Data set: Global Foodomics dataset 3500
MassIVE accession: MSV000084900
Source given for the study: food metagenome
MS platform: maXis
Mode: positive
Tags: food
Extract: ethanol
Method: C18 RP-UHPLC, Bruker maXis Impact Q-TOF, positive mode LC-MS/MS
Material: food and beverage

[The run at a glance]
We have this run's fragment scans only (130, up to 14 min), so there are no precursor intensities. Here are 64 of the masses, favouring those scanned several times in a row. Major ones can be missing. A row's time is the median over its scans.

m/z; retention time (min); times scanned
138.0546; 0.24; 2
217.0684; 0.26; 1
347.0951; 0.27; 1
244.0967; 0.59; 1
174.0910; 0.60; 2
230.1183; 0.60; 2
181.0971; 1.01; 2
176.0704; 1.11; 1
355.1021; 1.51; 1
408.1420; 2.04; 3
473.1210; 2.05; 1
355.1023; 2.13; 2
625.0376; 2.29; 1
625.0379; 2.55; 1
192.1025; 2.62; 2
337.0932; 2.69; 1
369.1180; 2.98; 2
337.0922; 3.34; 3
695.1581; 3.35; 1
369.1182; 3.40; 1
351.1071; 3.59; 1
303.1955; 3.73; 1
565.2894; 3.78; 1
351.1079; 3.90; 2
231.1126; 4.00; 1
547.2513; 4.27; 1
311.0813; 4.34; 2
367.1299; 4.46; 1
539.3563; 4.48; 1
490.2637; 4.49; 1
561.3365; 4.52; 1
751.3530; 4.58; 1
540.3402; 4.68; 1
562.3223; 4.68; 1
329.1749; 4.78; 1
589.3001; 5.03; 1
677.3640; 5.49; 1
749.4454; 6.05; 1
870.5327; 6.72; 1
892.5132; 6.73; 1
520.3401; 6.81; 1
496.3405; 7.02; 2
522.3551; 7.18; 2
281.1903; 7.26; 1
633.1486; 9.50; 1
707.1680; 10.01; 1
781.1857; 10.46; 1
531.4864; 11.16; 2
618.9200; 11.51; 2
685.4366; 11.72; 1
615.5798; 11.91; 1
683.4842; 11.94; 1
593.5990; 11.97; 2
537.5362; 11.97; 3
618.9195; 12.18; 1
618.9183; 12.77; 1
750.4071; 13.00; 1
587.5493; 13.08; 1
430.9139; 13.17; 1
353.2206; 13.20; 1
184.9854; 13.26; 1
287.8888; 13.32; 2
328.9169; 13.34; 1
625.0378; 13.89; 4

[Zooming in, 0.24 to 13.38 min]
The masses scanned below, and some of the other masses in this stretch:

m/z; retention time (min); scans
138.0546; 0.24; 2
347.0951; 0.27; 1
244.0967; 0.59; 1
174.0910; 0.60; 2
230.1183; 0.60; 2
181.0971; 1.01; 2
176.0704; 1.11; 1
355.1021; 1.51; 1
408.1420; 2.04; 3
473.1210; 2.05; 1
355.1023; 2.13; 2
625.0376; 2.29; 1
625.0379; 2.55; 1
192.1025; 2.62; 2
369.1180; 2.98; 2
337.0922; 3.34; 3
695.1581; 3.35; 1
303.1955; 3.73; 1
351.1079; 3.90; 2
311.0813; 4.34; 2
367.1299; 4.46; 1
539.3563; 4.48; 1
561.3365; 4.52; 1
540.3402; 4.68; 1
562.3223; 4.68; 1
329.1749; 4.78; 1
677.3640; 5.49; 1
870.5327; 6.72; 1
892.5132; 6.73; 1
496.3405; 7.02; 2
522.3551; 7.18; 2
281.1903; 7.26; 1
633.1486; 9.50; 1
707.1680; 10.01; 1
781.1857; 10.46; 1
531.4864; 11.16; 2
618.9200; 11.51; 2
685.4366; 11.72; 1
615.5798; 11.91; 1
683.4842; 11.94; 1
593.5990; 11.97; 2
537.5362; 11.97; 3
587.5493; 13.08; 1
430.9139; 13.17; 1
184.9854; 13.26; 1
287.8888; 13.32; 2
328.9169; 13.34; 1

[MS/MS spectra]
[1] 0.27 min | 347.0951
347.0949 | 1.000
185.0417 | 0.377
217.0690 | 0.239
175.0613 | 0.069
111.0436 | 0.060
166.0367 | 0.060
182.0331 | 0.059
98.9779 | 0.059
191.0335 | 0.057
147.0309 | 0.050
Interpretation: Ion formula probably C12H20NaO10+. Estimated probability 0.81.

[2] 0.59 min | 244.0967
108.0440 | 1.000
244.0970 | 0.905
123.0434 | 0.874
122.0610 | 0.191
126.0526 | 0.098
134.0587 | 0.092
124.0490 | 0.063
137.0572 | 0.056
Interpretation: Likely formula C14H13NO3 ([M+H]+, ion C14H14NO3+). Estimated probability 0.82.

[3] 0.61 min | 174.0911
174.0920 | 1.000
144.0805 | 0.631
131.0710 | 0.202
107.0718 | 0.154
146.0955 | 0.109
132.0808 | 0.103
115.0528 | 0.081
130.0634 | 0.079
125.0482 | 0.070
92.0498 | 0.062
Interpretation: Ion formula probably C11H12NO+. This scan alone may not settle the call. Estimated probability 0.83.

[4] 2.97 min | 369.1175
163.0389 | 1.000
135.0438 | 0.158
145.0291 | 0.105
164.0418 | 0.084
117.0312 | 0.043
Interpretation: Peaks explained: 163.0389 C9H7O3+, 145.0291 C9H5O2+, 135.0438 C8H7O2+. Likely formula C17H20O9 ([M+H]+, ion C17H21O9+). Estimated probability 0.99. Class: Cinnamic acids and derivatives.

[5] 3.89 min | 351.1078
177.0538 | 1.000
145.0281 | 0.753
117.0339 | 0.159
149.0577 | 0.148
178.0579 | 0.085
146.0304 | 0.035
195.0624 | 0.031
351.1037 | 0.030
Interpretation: The ion is C17H19O8+. Estimated probability 1.00. Class: Cinnamic acids and derivatives.

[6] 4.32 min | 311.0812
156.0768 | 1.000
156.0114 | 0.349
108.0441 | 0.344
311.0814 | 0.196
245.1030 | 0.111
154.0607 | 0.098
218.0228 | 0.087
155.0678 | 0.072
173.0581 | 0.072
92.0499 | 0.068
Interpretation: [M+H]+ of C12H14N4O4S, probably Sulfadimethoxine, COc1cc(NS(=O)(=O)c2ccc(N)cc2)nc(OC)n1. Estimated probability 0.79. Class: Benzene and substituted derivatives.
Ranked candidates for C12H14N4O4S [M+H]+:
- Sulfadimethoxine, COc1cc(NS(=O)(=O)c2ccc(N)cc2)nc(OC)n1, p=79%
- sulphamoprine, COc1cc(OC)nc(NS(=O)(=O)c2ccc(N)cc2)n1, p=9%
- Sulfadoxine, COc1ncnc(NS(=O)(=O)c2ccc(N)cc2)c1OC, p=5%
- other, p=7%

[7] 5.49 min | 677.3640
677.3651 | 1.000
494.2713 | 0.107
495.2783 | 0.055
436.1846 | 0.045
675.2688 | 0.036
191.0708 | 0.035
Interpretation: Likely formula C34H50N6O7 ([M+Na]+, ion C34H50N6NaO7+). Another ion of the same compound would help confirm this. Estimated probability 0.79.

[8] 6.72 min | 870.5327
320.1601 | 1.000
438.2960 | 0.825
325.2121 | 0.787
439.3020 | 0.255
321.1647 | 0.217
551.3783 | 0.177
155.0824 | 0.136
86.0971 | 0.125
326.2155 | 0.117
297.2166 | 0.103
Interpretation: Ion formula probably C45H72N7O10+. Estimated probability 0.64.

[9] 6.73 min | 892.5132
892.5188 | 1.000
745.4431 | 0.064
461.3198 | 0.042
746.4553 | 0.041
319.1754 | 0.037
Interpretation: Ion formula probably C45H71N7NaO10+. This scan alone may not settle the call. Estimated probability 0.77.

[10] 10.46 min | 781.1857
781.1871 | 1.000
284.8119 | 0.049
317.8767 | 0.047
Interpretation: Likely siloxane background ion. This scan alone may not settle the call. Estimated probability 0.93.

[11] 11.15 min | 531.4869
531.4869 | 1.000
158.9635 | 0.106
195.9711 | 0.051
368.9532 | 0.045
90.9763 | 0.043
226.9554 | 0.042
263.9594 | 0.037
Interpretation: The ion is C32H64N2NaO2+. Another ion of the same compound would help confirm this.

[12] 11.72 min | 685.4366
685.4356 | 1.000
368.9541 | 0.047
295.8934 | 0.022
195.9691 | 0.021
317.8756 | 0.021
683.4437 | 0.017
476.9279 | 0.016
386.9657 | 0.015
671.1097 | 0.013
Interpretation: The ion is C42H63NaO4P+. Another ion of the same compound would help confirm this.

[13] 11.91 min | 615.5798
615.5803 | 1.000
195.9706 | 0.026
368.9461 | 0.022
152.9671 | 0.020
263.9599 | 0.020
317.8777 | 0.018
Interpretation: The ion is C38H76N2NaO2+. Another ion of the same compound would help confirm this.

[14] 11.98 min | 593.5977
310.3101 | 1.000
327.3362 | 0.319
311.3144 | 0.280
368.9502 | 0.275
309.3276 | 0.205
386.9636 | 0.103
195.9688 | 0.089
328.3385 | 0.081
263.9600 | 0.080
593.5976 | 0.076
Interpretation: Likely CCCCCCCCCCCCCCCCCC(=O)NCCNC(=O)CCCCCCCCCCCCCCCCC or a close isomer (C38H76N2O2, [M+H]+). Estimated probability 0.74. Class: Fatty Acyls.

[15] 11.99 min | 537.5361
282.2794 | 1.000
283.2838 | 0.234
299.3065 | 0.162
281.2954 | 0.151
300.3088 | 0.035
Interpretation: Assigned product ions: 299.3065 C18H39N2O+, 282.2794 C18H36NO+, 281.2954 C18H37N2+. Tentatively N-[2-(hexadecanoylamino)ethyl]hexadecanamide, CCCCCCCCCCCCCCCC(=O)NCCNC(=O)CCCCCCCCCCCCCCC or a related isomer (C34H68N2O2, [M+H]+). Estimated probability 0.68. Class: Fatty Acyls.

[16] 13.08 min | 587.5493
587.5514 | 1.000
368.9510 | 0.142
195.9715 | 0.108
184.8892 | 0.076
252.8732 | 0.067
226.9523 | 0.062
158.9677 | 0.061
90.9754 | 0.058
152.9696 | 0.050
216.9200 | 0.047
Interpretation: Likely inorganic or metal-containing ion. Estimated probability 0.65.

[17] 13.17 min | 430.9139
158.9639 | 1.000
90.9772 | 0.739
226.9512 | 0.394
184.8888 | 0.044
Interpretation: Likely salt cluster ion. Estimated probability 0.84.

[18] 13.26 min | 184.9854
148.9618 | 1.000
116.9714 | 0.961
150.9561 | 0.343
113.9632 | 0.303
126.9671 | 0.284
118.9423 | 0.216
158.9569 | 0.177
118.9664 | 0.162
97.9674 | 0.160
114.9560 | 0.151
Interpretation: Likely inorganic or metal-containing ion. Estimated probability 0.80.

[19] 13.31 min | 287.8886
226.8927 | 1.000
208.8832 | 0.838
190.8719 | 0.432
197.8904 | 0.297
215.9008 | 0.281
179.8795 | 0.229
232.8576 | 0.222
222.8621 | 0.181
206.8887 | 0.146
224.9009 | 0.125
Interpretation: Likely inorganic or metal-containing ion. Estimated probability 0.80.

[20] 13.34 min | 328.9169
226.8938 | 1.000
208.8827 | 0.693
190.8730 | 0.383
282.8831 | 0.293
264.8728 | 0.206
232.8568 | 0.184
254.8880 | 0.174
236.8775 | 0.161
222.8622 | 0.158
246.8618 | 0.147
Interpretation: Likely inorganic or metal-containing ion. Estimated probability 0.80.

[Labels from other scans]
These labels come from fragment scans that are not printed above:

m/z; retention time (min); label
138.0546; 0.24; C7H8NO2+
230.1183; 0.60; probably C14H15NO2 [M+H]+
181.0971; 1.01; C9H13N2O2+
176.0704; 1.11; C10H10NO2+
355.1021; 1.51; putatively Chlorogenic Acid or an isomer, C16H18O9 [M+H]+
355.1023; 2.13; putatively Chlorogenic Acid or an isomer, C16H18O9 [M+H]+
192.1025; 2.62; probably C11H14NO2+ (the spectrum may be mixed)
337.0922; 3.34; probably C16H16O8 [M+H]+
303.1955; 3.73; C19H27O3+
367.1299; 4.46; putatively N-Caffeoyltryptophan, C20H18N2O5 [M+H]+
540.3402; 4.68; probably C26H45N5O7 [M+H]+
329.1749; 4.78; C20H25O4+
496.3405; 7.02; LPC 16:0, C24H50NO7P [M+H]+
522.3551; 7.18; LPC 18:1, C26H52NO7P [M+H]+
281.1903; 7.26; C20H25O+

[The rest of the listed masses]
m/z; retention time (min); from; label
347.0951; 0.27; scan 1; tentatively C12H20NaO10+
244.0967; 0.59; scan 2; probably C14H13NO3 [M+H]+
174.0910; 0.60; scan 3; tentatively C11H12NO+
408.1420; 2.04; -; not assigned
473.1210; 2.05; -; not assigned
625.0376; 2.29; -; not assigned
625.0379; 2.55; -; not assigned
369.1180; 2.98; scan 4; probably C17H20O9 [M+H]+
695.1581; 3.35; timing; probably [2M+Na]+ of the molecule that gives 337.0922 (C16H16O8)
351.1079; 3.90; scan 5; C17H19O8+
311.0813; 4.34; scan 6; likely Sulfadimethoxine, C12H14N4O4S [M+H]+, often an added standard
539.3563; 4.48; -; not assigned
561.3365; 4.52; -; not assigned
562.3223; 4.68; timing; probably [M+Na]+ of the molecule that gives 540.3402 (C26H45N5O7)
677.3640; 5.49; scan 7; probably C34H50N6O7 [M+Na]+
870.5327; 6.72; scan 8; tentatively C45H72N7O10+
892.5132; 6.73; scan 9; tentatively C45H71N7NaO10+
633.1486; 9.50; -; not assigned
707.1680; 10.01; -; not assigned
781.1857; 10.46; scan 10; probably a siloxane background ion
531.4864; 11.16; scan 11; probably C32H64N2NaO2+
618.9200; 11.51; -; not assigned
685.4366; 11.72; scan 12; probably C42H63NaO4P+
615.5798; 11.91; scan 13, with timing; probably [M+Na]+ of the molecule that gives 593.5990 (C38H76N2O2), usually a lab contaminant
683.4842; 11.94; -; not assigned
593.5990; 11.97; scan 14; likely CCCCCCCCCCCCCCCCCC(=O)NCCNC(=O)CCCCCCCCCCCCCCCCC or an isomer, C38H76N2O2 [M+H]+, usually a lab contaminant
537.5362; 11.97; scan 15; tentatively N-[2-(hexadecanoylamino)ethyl]hexadecanamide or an isomer, C34H68N2O2 [M+H]+, usually a lab contaminant
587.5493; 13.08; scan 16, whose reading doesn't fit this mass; not assigned
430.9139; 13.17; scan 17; probably a salt cluster ion
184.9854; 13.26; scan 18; probably an inorganic or metal-containing ion
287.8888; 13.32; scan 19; probably an inorganic or metal-containing ion
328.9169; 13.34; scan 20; probably an inorganic or metal-containing ion

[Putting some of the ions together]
- At 3.34 min, 2 masses probably come from one molecule, C16H16O8: 337.0922 [M+H]+ and 695.1581 [2M+Na]+.
- At 4.68 min, 2 masses probably come from one molecule, C26H45N5O7: 540.3402 [M+H]+ and 562.3223 [M+Na]+.
- At 11.97 min, 2 masses probably come from one molecule, likely CCCCCCCCCCCCCCCCCC(=O)NCCNC(=O)CCCCCCCCCCCCCCCCC or an isomer (C38H76N2O2), usually a lab contaminant: 593.5990 [M+H]+ and 615.5798 [M+Na]+.